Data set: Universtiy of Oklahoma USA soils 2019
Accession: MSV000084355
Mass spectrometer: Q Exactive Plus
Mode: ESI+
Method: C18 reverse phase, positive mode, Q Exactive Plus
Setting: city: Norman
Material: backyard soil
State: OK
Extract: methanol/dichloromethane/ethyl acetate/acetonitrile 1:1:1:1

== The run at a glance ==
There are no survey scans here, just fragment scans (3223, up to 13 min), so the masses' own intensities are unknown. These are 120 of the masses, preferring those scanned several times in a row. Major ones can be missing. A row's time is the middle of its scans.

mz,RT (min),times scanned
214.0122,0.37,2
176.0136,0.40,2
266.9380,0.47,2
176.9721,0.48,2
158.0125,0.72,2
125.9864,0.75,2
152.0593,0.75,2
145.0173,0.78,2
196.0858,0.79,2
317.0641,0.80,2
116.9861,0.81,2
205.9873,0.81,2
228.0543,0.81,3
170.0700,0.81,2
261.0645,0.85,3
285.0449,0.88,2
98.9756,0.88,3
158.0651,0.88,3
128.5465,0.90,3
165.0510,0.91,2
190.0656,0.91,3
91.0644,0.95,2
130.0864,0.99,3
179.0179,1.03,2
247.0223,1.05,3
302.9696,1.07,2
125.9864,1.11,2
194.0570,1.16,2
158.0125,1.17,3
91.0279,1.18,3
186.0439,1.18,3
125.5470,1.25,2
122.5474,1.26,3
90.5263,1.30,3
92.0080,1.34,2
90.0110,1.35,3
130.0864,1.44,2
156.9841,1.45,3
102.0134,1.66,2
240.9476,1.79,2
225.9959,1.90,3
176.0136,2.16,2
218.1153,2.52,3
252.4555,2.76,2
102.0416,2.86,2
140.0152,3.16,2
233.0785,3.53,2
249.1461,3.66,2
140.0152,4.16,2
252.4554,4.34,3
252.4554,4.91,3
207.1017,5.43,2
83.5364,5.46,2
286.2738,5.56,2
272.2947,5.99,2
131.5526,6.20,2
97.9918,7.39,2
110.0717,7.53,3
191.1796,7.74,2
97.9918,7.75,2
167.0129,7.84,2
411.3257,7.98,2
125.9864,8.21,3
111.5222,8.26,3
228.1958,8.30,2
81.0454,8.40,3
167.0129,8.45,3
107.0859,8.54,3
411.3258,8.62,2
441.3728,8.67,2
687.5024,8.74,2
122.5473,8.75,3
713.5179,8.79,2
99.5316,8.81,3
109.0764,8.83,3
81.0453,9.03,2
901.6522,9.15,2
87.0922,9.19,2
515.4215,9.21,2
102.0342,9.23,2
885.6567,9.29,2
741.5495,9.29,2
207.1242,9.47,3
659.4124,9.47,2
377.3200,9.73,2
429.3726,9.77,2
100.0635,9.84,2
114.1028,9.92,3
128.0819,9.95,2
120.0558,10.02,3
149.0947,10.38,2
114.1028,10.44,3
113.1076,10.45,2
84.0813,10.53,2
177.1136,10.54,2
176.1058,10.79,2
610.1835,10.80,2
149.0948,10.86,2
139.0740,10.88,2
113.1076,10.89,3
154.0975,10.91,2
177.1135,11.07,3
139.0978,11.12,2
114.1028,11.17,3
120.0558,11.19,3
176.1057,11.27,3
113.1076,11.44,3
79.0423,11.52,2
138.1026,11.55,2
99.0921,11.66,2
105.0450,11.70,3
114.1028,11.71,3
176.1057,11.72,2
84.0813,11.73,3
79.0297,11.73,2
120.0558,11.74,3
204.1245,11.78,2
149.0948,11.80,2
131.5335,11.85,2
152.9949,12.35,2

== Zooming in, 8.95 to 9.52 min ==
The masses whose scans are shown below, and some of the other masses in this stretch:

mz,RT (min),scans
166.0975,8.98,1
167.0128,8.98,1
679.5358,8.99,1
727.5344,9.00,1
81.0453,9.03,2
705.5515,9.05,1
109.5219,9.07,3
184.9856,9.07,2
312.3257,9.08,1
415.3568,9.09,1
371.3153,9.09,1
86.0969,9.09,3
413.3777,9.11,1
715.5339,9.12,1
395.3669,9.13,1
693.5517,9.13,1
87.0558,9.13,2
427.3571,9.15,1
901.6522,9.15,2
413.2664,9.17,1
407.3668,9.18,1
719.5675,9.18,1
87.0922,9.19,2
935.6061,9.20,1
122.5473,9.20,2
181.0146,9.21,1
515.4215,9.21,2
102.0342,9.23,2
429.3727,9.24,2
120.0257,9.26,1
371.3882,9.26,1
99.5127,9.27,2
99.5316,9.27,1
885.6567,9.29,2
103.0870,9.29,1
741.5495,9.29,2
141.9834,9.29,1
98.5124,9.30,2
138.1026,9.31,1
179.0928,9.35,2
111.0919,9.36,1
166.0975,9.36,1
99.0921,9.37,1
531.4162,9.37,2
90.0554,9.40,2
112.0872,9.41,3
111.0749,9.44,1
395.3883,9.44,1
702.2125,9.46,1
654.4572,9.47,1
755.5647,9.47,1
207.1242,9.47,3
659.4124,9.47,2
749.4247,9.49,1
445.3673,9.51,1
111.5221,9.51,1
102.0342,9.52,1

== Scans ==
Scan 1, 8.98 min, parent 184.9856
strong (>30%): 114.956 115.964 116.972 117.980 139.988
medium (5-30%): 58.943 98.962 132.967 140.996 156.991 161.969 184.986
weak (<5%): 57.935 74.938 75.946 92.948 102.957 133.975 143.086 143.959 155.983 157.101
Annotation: Reads as inorganic or metal-containing ion.

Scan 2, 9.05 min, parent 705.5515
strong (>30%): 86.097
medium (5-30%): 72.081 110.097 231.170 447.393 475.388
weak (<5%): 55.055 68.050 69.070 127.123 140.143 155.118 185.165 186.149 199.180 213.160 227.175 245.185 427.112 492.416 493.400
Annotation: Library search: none. No confident formula. By mass alone: 110.097 C7H12N+, 86.097 C5H12N+, 72.081 C4H10N+. Possible markers: 86.097 (leucine or isoleucine immonium).

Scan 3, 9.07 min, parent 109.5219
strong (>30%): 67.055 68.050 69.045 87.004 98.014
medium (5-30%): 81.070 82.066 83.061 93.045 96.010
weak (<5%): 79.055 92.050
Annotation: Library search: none. No confident formula.

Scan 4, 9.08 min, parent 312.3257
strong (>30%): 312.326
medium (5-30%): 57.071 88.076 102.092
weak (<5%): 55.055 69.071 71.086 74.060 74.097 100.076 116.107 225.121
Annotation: Tentatively Icosanamide, CCCCCCCCCCCCCCCCCCCC(N)=O or a related isomer (C20H41NO, [M+H]+). Likely class: Fatty Acyls.
Peak assignments:
- 312.326 C20H42NO+ precursor
- 116.107 C6H14NO+ loss of C14H28
- 102.092 C5H12NO+
- 100.076 C5H10NO+
- 88.076 C4H10NO+
- 74.097 C4H12N+
- 74.060 C3H8NO+
- 71.086 C5H11+
- 69.071 C5H9+
- 57.071 C4H9+
- 55.055 C4H7+
Possible structures for C20H41NO [M+H]+ (probability):
- Icosanamide, CCCCCCCCCCCCCCCCCCCC(N)=O: 35%
- not listed: 65%

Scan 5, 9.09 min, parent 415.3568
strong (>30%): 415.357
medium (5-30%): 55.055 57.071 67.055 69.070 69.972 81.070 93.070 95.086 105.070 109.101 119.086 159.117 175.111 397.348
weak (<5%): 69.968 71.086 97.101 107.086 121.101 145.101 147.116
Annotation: Ion C28H47O2+, likely [M+H]+ of C28H46O2; structure open. Likely class: Steroids and steroid derivatives.
Peak assignments:
- 415.357 C28H47O2+ precursor
- 397.348 C28H45O+ loss of H2O
- 175.111 C12H15O+
- 159.117 C12H15+
- 145.101 C11H13+
- 121.101 C9H13+
- 119.086 C9H11+
- 109.101 C8H13+
- 107.086 C8H11+
- 105.070 C8H9+
- 97.101 C7H13+
- 95.086 C7H11+
- 93.070 C7H9+
- 81.070 C6H9+
- 71.086 C5H11+
- 69.070 C5H9+
- 67.055 C5H7+
- 57.071 C4H9+
- 55.055 C4H7+
Possible structures for C28H46O2 [M+H]+ (probability):
- CCC(CCCC1CCC2C3C(=O)C=C4CC(O)CCC4(C)C3CCC12C)C(C)C: 9%
- 4alpha-formyl-5alpha-cholest-8-en-3beta-ol, CC(C)CCCC(C)C1CCC2C3=C(CCC21C)C1(C)CCC(O)C(C=O)C1CC3: 7%
- CC(C)C(C)CCC(C)C1CCC2C3CC(=O)C4=CC(O)CCC4(C)C3CCC12C: 5%
- not listed: 79%

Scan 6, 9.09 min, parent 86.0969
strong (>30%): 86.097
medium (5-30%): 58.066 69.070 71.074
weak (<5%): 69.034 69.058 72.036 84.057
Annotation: Ion C5H12N+, likely [M+H]+ of C5H11N; structure open.
Peak assignments:
- 86.097 C5H12N+ precursor
- 69.070 C5H9+ loss of NH3
- 58.066 C3H8N+ loss of C2H4
Possible structures for C5H11N [M+H]+ (probability):
- Piperidine, C1CCNCC1: 38%
- 3-methylbutan-1-imine, CC(C)CC=N: 10%
- 2-methylbutan-1-imine, CCC(C)C=N: 4%
- not listed: 48%

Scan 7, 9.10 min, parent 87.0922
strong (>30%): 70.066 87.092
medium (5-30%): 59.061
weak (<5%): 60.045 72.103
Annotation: [M+H]+ of C4H10N2; best candidate, uncertain: Piperazine, C1CNCCN1.
Peak assignments:
- 87.092 C4H11N2+ precursor
- 70.066 C4H8N+ loss of NH3
- 59.061 C2H7N2+ loss of C2H4
Possible structures for C4H10N2 [M+H]+ (probability):
- Piperazine, C1CNCCN1: 69%
- pyrrolidin-3-amine, NC1CCNC1: 4%
- not listed: 27%

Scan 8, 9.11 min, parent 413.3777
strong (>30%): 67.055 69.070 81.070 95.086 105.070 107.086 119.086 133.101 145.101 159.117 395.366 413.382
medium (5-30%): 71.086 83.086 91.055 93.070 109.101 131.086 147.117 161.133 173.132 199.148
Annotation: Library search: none. No confident formula. By mass alone: 173.132 C13H17+, 161.133 C12H17+, 147.117 C11H15+, 145.101 C11H13+, 133.101 C10H13+, 131.086 C10H11+, 119.086 C9H11+, 109.101 C8H13+, 107.086 C8H11+, 105.070 C8H9+, 95.086 C7H11+, 93.070 C7H9+, 91.055 C7H7+, 83.086 C6H11+, 81.070 C6H9+, 71.086 C5H11+, 69.070 C5H9+, 67.055 C5H7+. Possible markers: 91.055 (benzyl or tropylium).

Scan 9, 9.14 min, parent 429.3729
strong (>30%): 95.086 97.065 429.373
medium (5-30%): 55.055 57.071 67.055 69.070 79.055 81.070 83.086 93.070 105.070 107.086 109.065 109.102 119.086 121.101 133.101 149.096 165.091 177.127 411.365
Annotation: Ion C29H49O2+, likely [M+H]+ of C29H48O2; structure open. This scan alone may not settle the call.
Peak assignments:
- 429.373 C29H49O2+ precursor
- 177.127 C12H17O+
- 165.091 C10H13O2+
- 149.096 C10H13O+
- 133.101 C10H13+
- 121.101 C9H13+
- 119.086 C9H11+
- 109.102 C8H13+
- 109.065 C7H9O+
- 107.086 C8H11+
- 105.070 C8H9+
- 97.065 C6H9O+
- 95.086 C7H11+
- 93.070 C7H9+
- 83.086 C6H11+
- 81.070 C6H9+
- 79.055 C6H7+
- 69.070 C5H9+
- 67.055 C5H7+
- 57.071 C4H9+
- 55.055 C4H7+
Possible structures for C29H48O2 [M+H]+ (probability):
- CCC(CCC(C)C1CCC2C3C(=O)C=C4CC(O)CCC4(C)C3CCC12C)C(C)C: 42%
- Stigmastane-3,6-dione, CCC(CCC(C)C1CCC2C3CC(=O)C4CC(=O)CCC4(C)C3CCC12C)C(C)C: 7%
- CCC(CCC(C)C1CCC2C3C(C=O)=C4CC(O)CCC4(C)C3CCC12C)C(C)C: 4%
- CCC(CCC(C)C1CCC2C3C(=O)C(=O)C4CCCCC4(C)C3CCC12C)C(C)C: 3%
- not listed: 44%

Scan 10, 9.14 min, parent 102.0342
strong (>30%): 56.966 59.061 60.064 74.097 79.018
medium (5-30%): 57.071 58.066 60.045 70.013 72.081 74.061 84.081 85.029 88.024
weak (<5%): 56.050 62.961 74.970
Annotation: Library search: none. No confident formula.

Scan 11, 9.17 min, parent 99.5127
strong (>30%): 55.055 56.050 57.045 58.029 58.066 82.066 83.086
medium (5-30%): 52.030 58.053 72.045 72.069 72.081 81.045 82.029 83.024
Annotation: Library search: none. No confident formula.

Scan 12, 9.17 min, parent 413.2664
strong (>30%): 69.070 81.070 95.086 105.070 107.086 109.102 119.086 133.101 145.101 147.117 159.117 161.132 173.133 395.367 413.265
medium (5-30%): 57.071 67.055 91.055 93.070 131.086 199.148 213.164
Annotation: Best ion formula, uncertain: C24H38NaO4+.
Peak assignments:
- 413.265 C24H38NaO4+ precursor
- 213.164 C16H21+
- 199.148 C15H19+
- 173.133 C13H17+
- 161.132 C12H17+
- 159.117 C12H15+
- 147.117 C11H15+
- 145.101 C11H13+
- 133.101 C10H13+
- 131.086 C10H11+
- 119.086 C9H11+
- 109.102 C8H13+
- 107.086 C8H11+
- 105.070 C8H9+
- 95.086 C7H11+
- 93.070 C7H9+
- 91.055 C7H7+
- 81.070 C6H9+
- 69.070 C5H9+
- 67.055 C5H7+
- 57.071 C4H9+

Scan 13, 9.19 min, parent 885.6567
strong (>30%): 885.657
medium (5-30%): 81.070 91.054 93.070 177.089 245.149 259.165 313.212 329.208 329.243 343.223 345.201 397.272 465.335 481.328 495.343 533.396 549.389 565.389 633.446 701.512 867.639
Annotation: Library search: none. No confident formula. By mass alone: 93.070 C7H9+, 91.054 C7H7+, 81.070 C6H9+. Possible markers: 91.054 (benzyl or tropylium).

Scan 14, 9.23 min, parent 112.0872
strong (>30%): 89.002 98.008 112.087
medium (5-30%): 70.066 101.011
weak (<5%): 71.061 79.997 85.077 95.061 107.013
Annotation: Ion C5H10N3+, likely [M+H]+ of C5H9N3; structure open. Some main peaks are unassigned, so the spectrum may be mixed.

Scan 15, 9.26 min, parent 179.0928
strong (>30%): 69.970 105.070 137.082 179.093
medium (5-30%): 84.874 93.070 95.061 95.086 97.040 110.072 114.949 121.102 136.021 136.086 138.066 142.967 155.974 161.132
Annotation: Best ion formula, uncertain: C8H11N4O+.
Peak assignments:
- 179.093 C8H11N4O+ precursor
- 138.066 C6H8N3O+ loss of C2H3N
- 137.082 C6H9N4+ loss of C2H2O
- 136.086 C7H10N3+ loss of HNCO
- 110.072 C5H8N3+ loss of C3H3NO
- 97.040 C4H5N2O+ loss of C4H6N2
- 95.061 C5H7N2+ loss of C3H4N2O

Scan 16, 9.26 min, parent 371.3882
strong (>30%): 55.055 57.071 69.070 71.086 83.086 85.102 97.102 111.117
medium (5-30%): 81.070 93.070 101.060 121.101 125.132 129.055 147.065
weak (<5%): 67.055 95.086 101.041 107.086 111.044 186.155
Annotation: Ion C24H51O2+, likely [M+H]+ of C24H50O2; structure open.
Peak assignments:
- 125.132 C9H17+
- 111.117 C8H15+
- 97.102 C7H13+
- 85.102 C6H13+
- 83.086 C6H11+
- 81.070 C6H9+
- 71.086 C5H11+
- 69.070 C5H9+
- 57.071 C4H9+
- 55.055 C4H7+
Possible structures for C24H50O2 [M+H]+ (probability):
- tetracosane-1,14-diol, CCCCCCCCCCC(O)CCCCCCCCCCCCCO: 8%
- tetracosane-1,15-diol, CCCCCCCCCC(O)CCCCCCCCCCCCCCO: 5%
- 1,24-Tetracosanediol, OCCCCCCCCCCCCCCCCCCCCCCCCO: 4%
- tetracosane-1,12-diol, CCCCCCCCCCCCC(O)CCCCCCCCCCCO: 4%
- not listed: 79%

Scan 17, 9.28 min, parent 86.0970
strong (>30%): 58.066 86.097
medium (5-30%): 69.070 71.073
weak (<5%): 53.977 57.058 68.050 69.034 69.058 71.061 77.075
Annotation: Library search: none. No confident formula. Neutral losses: NH3 to 69.070, C2H4 to 58.066. By mass alone: 69.070 C5H9+, 58.066 C3H8N+.

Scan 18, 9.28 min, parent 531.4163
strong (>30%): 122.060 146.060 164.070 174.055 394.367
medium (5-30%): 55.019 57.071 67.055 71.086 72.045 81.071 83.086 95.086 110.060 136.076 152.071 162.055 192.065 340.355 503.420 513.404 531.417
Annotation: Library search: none. No confident formula. By mass alone: 152.071 C8H10NO2+, 146.060 C9H8NO+, 136.076 C8H10NO+, 122.060 C7H8NO+, 110.060 C6H8NO+, 95.086 C7H11+, 83.086 C6H11+, 81.071 C6H9+, 72.045 C3H6NO+, 71.086 C5H11+, 67.055 C5H7+.

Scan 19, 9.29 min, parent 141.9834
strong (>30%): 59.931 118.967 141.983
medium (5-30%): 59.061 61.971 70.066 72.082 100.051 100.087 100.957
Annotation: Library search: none. No confident formula.

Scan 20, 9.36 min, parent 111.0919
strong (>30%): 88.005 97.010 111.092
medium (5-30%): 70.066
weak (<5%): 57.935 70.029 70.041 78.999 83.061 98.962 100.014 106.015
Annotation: Best ion formula, uncertain: C6H11N2+. Possibly formed in the source. Some main peaks are unassigned, so the spectrum may be mixed.

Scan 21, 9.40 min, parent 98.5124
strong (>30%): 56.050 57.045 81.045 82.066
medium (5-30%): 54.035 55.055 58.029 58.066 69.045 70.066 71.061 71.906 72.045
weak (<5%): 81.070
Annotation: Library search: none. No confident formula.

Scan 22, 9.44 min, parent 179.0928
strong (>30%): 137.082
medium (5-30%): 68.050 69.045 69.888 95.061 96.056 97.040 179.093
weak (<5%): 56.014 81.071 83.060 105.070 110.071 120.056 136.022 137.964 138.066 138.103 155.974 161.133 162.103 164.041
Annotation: Ion C8H11N4O+, likely [M+H]+ of C8H10N4O; structure open.
Peak assignments:
- 179.093 C8H11N4O+ precursor
- 138.066 C6H8N3O+ loss of C2H3N
- 137.082 C6H9N4+ loss of C2H2O
- 120.056 C6H6N3+ loss of C2H5NO
- 97.040 C4H5N2O+ loss of C4H6N2
- 96.056 C4H6N3+ loss of C4H5NO
- 95.061 C5H7N2+ loss of C3H4N2O
- 69.045 C3H5N2+ loss of C5H6N2O
- 68.050 C4H6N+ loss of C4H5N3O

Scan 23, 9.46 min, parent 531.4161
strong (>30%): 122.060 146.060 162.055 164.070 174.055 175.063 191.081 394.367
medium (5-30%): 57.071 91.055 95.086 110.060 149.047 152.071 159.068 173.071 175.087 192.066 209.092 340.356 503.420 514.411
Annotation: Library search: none. No confident formula. By mass alone: 152.071 C8H10NO2+, 122.060 C7H8NO+, 110.060 C6H8NO+, 95.086 C7H11+, 91.055 C7H7+.

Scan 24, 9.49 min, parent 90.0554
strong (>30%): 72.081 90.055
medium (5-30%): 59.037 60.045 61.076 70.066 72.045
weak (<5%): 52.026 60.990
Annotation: The ion is C3H8NO2+.

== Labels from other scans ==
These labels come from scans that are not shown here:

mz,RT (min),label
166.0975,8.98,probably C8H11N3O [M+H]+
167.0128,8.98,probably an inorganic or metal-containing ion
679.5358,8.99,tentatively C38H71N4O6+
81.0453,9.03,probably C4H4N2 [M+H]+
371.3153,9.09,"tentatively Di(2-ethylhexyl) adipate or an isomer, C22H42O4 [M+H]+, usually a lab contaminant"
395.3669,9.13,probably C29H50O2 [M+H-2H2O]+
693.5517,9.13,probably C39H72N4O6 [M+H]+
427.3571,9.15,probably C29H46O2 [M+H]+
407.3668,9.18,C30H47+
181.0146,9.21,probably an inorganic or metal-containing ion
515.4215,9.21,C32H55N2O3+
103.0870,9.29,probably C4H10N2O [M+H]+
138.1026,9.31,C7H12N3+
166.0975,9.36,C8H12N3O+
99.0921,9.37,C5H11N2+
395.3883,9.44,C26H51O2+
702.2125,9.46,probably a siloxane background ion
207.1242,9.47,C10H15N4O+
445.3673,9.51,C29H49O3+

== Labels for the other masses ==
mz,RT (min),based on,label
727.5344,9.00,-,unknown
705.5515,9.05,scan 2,unknown
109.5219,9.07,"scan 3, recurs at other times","unknown (perhaps background, or a peak's tail)"
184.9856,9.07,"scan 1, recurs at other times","probably an inorganic or metal-containing ion (perhaps background, or a peak's tail)"
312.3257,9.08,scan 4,"tentatively Icosanamide or an isomer, C20H41NO [M+H]+"
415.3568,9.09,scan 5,probably C28H46O2 [M+H]+
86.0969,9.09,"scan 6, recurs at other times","probably C5H11N [M+H]+ (perhaps background, or a peak's tail)"
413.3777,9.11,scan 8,unknown
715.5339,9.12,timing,probably [M+Na]+ of the molecule that gives 693.5517 (C39H72N4O6)
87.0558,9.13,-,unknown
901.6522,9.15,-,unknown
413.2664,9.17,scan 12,tentatively C24H38NaO4+
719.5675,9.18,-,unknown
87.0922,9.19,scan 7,"tentatively Piperazine, C4H10N2 [M+H]+"
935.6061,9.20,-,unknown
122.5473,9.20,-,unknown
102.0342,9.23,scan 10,unknown
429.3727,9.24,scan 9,probably C29H48O2 [M+H]+
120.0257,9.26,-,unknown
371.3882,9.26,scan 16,probably C24H50O2 [M+H]+
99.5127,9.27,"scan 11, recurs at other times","unknown (perhaps background, or a peak's tail)"
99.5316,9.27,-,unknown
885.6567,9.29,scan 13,unknown
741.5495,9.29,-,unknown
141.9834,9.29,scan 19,unknown
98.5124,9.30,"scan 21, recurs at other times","unknown (perhaps background, or a peak's tail)"
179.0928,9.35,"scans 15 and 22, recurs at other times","probably C8H10N4O [M+H]+ (perhaps background, or a peak's tail)"
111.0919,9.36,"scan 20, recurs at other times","tentatively C6H11N2+ (the spectrum may be mixed) (perhaps background, or a peak's tail)"
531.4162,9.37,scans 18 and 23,unknown
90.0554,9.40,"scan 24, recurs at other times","probably C3H8NO2+ (perhaps background, or a peak's tail)"
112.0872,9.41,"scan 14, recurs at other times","probably C5H9N3 [M+H]+ (the spectrum may be mixed) (perhaps background, or a peak's tail)"
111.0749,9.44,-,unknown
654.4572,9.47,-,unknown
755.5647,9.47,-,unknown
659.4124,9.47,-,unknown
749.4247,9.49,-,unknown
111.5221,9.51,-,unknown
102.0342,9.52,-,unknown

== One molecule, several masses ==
- At 9.13 min, 2 masses probably come from one molecule, C39H72N4O6: 693.5517 [M+H]+ and 715.5339 [M+Na]+.